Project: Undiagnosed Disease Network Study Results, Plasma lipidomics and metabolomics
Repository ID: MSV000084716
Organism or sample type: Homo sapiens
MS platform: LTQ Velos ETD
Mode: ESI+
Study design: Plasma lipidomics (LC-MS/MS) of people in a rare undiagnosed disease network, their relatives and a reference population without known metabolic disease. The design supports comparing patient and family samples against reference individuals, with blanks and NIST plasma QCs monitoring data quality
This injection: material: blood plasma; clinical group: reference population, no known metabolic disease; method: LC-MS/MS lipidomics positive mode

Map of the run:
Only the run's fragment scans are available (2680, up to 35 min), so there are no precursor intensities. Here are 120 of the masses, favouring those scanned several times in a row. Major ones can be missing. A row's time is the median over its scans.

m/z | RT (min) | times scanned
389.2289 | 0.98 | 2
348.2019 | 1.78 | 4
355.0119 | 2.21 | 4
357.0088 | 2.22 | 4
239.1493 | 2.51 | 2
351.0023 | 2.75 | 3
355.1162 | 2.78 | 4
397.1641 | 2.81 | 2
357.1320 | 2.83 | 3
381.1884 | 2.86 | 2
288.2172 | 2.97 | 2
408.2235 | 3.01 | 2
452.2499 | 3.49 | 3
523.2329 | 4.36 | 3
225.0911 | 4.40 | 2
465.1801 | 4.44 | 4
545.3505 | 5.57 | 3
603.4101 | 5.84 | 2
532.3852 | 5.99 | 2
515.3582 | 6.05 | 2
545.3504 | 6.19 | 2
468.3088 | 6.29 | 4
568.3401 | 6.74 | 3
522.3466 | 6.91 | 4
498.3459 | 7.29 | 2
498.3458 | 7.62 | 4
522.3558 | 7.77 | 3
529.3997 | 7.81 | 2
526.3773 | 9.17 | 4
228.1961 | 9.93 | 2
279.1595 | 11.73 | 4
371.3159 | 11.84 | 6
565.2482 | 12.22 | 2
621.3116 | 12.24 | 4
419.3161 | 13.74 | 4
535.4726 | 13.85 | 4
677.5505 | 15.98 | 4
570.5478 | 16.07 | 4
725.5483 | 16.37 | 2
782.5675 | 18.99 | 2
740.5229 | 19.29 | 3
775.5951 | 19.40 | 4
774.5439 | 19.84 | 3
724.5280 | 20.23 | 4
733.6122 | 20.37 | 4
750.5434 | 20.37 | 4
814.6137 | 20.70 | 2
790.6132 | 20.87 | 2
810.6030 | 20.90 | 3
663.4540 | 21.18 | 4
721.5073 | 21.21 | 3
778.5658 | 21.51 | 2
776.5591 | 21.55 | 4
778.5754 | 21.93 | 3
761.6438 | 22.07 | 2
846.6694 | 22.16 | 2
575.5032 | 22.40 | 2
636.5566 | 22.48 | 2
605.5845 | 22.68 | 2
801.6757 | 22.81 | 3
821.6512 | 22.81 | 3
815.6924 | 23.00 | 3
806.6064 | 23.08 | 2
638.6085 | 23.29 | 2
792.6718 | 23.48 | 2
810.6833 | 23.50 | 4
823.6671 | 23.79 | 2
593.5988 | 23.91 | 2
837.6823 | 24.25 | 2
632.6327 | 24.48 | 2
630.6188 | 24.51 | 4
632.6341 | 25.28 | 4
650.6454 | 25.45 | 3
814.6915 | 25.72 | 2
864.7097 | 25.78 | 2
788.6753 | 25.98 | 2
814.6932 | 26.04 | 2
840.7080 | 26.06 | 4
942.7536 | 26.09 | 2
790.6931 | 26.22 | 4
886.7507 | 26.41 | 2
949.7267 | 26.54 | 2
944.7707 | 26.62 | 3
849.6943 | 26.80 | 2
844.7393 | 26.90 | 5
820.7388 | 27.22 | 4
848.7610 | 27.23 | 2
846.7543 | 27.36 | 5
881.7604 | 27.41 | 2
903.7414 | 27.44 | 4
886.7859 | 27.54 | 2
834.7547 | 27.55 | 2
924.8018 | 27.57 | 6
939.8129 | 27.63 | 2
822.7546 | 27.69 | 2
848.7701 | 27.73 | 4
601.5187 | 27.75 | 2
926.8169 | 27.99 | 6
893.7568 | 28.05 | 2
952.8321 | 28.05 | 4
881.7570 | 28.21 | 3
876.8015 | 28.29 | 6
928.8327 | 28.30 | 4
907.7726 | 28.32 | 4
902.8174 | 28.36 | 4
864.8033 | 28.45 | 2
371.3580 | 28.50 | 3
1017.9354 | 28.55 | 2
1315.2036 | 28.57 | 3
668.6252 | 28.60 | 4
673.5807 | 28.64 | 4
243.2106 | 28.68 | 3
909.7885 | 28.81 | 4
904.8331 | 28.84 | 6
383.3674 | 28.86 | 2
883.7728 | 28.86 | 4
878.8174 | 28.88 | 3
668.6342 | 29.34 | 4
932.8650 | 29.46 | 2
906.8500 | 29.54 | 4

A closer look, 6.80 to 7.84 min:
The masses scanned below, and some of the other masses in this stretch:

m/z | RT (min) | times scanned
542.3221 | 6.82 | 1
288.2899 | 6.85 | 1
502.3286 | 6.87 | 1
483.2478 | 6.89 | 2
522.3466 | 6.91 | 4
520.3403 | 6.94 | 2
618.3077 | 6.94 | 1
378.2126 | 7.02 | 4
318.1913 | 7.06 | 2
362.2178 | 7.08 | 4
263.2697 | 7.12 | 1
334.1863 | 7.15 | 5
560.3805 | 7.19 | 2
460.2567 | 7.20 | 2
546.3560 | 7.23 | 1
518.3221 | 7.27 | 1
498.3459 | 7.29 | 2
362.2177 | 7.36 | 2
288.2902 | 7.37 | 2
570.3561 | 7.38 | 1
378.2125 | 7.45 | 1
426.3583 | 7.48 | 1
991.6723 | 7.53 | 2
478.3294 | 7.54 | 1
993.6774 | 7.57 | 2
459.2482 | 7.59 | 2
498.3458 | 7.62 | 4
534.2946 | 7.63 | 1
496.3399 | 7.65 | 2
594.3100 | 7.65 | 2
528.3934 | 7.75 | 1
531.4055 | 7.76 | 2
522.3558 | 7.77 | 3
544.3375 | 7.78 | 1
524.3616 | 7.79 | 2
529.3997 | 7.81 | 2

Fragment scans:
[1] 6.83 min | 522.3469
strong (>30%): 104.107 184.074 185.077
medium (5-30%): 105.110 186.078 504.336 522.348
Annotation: Probably LPC 18:2, C26H50NO7P, as [M+H]+. The selected precursor is its M+2 isotope peak. (p = 0.77)

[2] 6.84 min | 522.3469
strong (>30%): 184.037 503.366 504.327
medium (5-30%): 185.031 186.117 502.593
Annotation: The ion is C26H51NO7P+. The selected precursor is its M+2 isotope peak.

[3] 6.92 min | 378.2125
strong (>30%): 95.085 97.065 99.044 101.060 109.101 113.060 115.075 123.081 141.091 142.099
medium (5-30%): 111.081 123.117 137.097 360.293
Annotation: Best ion formula, uncertain: C17H32NO8+. A better scan would help confirm this. (p = 0.74).
Peaks: m/z 141.091 C8H13O2+ | m/z 137.097 C9H13O+ | m/z 123.117 C9H15+ | m/z 123.081 C8H11O+ | m/z 115.075 C6H11O2+ | m/z 113.060 C6H9O2+ | m/z 111.081 C7H11O+ | m/z 109.101 C8H13+ | m/z 101.060 C5H9O2+ | m/z 99.044 C5H7O2+ | m/z 97.065 C6H9O+ | m/z 95.085 C7H11+

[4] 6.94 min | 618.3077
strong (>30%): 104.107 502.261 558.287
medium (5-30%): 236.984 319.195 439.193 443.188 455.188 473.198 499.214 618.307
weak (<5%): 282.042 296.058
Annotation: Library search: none. No confident formula. Mass differences fit C2H4O2 to 558.287. By mass alone: 104.107 C5H14NO+. Commonly read as 104.107 (choline), though other structures fit.

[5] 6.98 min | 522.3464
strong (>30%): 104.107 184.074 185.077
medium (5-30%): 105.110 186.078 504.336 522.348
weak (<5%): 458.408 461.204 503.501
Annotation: A weak lead: LPC 18:2, C26H50NO7P, [M+H]+. The selected precursor is its M+2 isotope peak. (p = 0.50)

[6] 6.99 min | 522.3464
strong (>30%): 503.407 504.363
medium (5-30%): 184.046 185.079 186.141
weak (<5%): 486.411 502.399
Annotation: The ion is C26H51NO7P+. The selected precursor is its M+2 isotope peak.

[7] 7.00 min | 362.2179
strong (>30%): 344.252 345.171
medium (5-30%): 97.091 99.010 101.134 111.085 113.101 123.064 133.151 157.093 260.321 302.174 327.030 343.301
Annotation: The ion is C17H32NO7+. A better scan would help confirm this. Much of the strong signal is not assigned to this ion.

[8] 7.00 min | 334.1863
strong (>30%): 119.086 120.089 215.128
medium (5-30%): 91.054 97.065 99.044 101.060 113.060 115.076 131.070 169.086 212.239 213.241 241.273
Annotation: C15H28NO7+; most likely C15H24O7 as [M+NH4]+. No structure assigned. A better scan would help confirm this. (p = 0.74).
Peaks: m/z 215.128 C11H19O4+ (C4H9NO3 lost) | m/z 169.086 C9H13O3+ (C6H15NO4 lost) | m/z 131.070 C6H11O3+ | m/z 119.086 C9H11+ | m/z 115.076 C6H11O2+ | m/z 113.060 C6H9O2+ | m/z 101.060 C5H9O2+ | m/z 99.044 C5H7O2+ | m/z 97.065 C6H9O+ | m/z 91.054 C7H7+

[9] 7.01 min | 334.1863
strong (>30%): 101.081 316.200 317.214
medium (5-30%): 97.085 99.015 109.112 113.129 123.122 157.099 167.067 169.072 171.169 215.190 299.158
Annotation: The ion is C15H28NO7+. A better scan would help confirm this. Much of the strong signal is not assigned to this ion.

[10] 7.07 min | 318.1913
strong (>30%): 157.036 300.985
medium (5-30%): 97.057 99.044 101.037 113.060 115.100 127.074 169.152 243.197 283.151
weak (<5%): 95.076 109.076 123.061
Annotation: The ion is C15H28NO6+. A better scan would help confirm this. Much of the strong signal is not assigned to this ion.

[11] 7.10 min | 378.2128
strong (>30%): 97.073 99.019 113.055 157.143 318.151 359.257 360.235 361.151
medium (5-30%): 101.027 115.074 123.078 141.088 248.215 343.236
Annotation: Best ion formula, uncertain: C17H32NO8+. A better scan would help confirm this. Much of the strong signal is not assigned to this ion.

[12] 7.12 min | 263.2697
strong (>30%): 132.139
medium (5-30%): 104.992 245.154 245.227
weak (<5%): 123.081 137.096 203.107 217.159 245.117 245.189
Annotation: Best ion formula, uncertain: C14H35N2O2+. (p = 0.74).
Peaks: m/z 132.139 C7H18NO+ (C7H17NO lost)

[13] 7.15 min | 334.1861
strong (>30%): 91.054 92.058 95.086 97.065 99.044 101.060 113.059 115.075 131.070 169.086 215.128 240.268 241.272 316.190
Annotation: Best ion formula, uncertain: C15H28NO7+. A better scan would help confirm this. (p = 0.85).
Peaks: m/z 215.128 C11H19O4+ (C4H9NO3 lost) | m/z 169.086 C9H13O3+ (C6H15NO4 lost) | m/z 131.070 C6H11O3+ | m/z 115.075 C6H11O2+ | m/z 113.059 C6H9O2+ | m/z 101.060 C5H9O2+ | m/z 99.044 C5H7O2+ | m/z 97.065 C6H9O+ | m/z 95.086 C7H11+ | m/z 91.054 C7H7+

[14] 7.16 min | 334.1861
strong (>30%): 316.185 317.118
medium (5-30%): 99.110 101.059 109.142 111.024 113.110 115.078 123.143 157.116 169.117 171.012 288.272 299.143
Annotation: The ion is C15H28NO7+. A better scan would help confirm this. Much of the strong signal is not assigned to this ion.

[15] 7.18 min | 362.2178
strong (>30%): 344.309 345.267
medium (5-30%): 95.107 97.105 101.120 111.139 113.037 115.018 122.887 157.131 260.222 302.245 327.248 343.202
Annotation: The ion is C17H32NO7+. A better scan would help confirm this. Much of the strong signal is not assigned to this ion.

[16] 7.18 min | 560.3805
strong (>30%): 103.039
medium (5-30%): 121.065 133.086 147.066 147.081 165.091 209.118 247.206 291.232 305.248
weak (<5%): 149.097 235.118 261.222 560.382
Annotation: [M+NH4]+ of C29H50O9; a weak lead is CCCCCCCCCc1ccc(OCCOCCOCCOCCOCCOCCOCC(=O)O)cc1 or something close to it. (p = 0.50).
Chance of each structure for C29H50O9 [M+NH4]+: CCCCCCCCCc1ccc(OCCOCCOCCOCCOCCOCCOCC(=O)O)cc1 (20%) | CCC(C)CCC(CC)c1ccc(OCCOCCOCCOCCOCCOCCOCC(=O)O)cc1 (6%) | none of these (74%)
Peaks: m/z 560.382 precursor | m/z 305.248 C20H33O2+ | m/z 291.232 C19H31O2+ | m/z 247.206 C17H27O+ | m/z 235.118 C10H19O6+ | m/z 209.118 C12H17O3+ | m/z 165.091 C10H13O2+ | m/z 149.097 C10H13O+ | m/z 147.081 C10H11O+ | m/z 147.066 C6H11O4+ | m/z 133.086 C6H13O3+ | m/z 121.065 C8H9O+ | m/z 103.039 C4H7O3+

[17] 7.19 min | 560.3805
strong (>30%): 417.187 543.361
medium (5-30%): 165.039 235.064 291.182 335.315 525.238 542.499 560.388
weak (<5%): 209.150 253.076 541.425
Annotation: Best ion formula, uncertain: C29H54NO9+. A better scan would help confirm this.

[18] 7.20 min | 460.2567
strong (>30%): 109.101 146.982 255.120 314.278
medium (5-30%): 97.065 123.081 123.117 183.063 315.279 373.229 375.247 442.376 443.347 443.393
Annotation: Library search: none. No confident formula. By mass alone: 123.117 C9H15+, 123.081 C8H11O+, 109.101 C8H13+, 97.065 C6H9O+.

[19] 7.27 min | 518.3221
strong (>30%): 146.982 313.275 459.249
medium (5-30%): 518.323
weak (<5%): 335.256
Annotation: A weak lead: LPC 16:0, C24H50NO7P, [M+Na]+. (p = 0.64).
Peaks: m/z 518.323 precursor | m/z 459.249 C21H41NaO7P+ (C3H9N lost) | m/z 313.275 C19H37O3+ | m/z 146.982 C2H5NaO4P+

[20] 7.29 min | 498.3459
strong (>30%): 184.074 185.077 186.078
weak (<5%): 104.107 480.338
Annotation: Best ion formula, uncertain: C24H51NO7P+. The selected precursor is its M+2 isotope peak. (p = 0.75)

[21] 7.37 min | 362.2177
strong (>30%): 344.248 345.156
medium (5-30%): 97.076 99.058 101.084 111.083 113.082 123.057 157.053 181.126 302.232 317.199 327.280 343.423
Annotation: Best ion formula, uncertain: C17H32NO7+. A better scan would help confirm this. Much of the strong signal is not assigned to this ion.

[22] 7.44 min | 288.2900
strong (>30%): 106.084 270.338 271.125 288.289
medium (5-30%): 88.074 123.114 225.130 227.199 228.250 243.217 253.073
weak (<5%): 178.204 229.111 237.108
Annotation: Best ion formula, uncertain: C17H38NO2+. Much of the strong signal is not assigned to this ion.

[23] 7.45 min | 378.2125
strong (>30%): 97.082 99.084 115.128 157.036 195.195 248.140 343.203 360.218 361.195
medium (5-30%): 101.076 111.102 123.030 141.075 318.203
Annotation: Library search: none. No confident formula.

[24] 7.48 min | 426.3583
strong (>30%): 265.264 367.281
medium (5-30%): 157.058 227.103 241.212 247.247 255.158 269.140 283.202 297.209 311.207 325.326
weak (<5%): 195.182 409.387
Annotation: Best ion formula, uncertain: C25H48NO4+. A better scan would help confirm this.

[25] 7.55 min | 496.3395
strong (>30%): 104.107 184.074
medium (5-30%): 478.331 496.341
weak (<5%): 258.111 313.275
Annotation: [M+H]+ of LPC 16:0, C24H50NO7P (rule-based lipid annotation).
Peaks: m/z 496.341 precursor | m/z 478.331 C24H49NO6P+ (H2O lost) | m/z 184.074 C5H15NO4P+ | m/z 104.107 C5H14NO+

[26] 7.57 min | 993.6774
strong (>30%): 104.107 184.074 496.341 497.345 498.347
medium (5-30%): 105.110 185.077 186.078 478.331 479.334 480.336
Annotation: Best ion formula, uncertain: C48H101N2O14P2+. The selected precursor is its M+2 isotope peak. (p = 0.76)

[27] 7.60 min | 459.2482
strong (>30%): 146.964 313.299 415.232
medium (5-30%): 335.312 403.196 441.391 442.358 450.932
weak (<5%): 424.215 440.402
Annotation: Best ion formula, uncertain: C21H41NaO7P+. A better scan would help confirm this.

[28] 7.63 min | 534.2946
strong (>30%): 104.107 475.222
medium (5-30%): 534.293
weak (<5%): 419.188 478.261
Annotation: Appears at about the same time as scan 25, and together they fit one molecule, C24H50NO7P, as [M+H]+ there and [M+K]+ here. A weak lead: LPC 16:0, C24H50NO7P, [M+K]+. (p = 0.51).
Peaks: m/z 534.293 precursor | m/z 475.222 C21H41KO7P+ (C3H9N lost) | m/z 104.107 C5H14NO+

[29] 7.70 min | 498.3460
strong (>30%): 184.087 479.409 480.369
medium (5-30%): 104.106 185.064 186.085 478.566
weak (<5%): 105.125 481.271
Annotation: Best ion formula, uncertain: C24H51NO7P+. The selected precursor is its M+2 isotope peak.

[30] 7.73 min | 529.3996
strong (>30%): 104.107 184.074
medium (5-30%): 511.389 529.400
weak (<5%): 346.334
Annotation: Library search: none. Formula candidates: C32H53N2O4+, score 0.83; C25H58N2O7P+, score 0.15. Top candidate: [M+H]+ of C32H52N2O4. If C32H53N2O4+: fragments: 511.389 C32H51N2O3+, 104.107 C5H14NO+. Mass differences fit H2O to 511.389.

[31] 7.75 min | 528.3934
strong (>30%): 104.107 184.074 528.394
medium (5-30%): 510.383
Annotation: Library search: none. No confident formula. Mass differences fit H2O to 510.383. By mass alone: 104.107 C5H14NO+. Commonly read as 104.107 (choline), though other structures fit.

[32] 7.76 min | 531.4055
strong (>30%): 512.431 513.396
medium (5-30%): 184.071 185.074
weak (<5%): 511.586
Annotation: Best ion formula, uncertain: C33H55O5+. A better scan would help confirm this. Much of the strong signal is not assigned to this ion.

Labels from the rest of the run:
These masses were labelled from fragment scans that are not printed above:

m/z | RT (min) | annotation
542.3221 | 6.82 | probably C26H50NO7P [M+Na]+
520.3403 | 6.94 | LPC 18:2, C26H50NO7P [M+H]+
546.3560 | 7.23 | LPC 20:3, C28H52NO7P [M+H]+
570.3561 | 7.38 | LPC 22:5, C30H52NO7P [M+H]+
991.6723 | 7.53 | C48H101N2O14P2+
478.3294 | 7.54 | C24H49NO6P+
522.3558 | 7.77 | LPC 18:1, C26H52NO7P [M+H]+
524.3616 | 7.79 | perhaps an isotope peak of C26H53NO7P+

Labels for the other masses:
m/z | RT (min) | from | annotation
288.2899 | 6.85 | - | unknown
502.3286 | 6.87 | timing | probably [M+H-H2O]+ of the molecule that gives 520.3403 (LPC 18:2)
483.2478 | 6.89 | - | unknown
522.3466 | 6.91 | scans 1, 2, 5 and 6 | perhaps an isotope peak of C26H51NO7P+
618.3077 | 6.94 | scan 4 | unknown
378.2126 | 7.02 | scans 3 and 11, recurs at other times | tentatively C17H32NO8+ (perhaps background, or a peak's tail)
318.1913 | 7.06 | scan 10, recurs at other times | probably C15H28NO6+ (the spectrum may be mixed) (perhaps background, or a peak's tail)
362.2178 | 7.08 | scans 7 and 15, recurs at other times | probably C17H32NO7+ (the spectrum may be mixed) (perhaps background, or a peak's tail)
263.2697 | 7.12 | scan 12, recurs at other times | tentatively C14H35N2O2+ (perhaps background, or a peak's tail)
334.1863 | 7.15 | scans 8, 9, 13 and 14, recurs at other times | probably C15H24O7 [M+NH4]+ (perhaps background, or a peak's tail)
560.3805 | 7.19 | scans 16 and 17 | tentatively CCCCCCCCCc1ccc(OCCOCCOCCOCCOCCOCCOCC(=O)O)cc1 or an isomer, C29H50O9 [M+NH4]+, usually a lab contaminant
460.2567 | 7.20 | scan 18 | unknown
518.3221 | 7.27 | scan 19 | tentatively LPC 16:0, C24H50NO7P [M+Na]+
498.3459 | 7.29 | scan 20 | perhaps an isotope peak of C24H51NO7P+
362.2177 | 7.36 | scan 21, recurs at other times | tentatively C17H32NO7+ (the spectrum may be mixed) (perhaps background, or a peak's tail)
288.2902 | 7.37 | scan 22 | tentatively C17H38NO2+ (the spectrum may be mixed)
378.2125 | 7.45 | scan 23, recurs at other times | unknown (perhaps background, or a peak's tail)
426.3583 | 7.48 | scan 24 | tentatively C25H48NO4+
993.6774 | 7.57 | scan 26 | perhaps an isotope peak of C48H101N2O14P2+
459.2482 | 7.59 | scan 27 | tentatively C21H41NaO7P+
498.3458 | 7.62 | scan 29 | perhaps an isotope peak of C24H51NO7P+
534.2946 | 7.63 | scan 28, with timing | probably [M+K]+ of the molecule that gives 496.3399 (LPC 16:0)
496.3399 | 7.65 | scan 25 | LPC 16:0, C24H50NO7P [M+H]+
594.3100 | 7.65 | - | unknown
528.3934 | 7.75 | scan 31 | unknown
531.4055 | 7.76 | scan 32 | tentatively C33H55O5+ (the spectrum may be mixed)
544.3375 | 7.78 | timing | probably [M+Na]+ of the molecule that gives 522.3558 (LPC 18:1)
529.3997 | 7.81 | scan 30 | unknown

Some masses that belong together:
- At 6.94 min, 2 masses probably come from one molecule, LPC 18:2 (C26H50NO7P): 520.3403 [M+H]+ and 502.3286 [M+H-H2O]+.
- At 7.65 min, 2 masses probably come from one molecule, LPC 16:0 (C24H50NO7P): 496.3399 [M+H]+ and 534.2946 [M+K]+.
- At 7.77 min, 2 masses probably come from one molecule, LPC 18:1 (C26H52NO7P): 522.3558 [M+H]+ and 544.3375 [M+Na]+.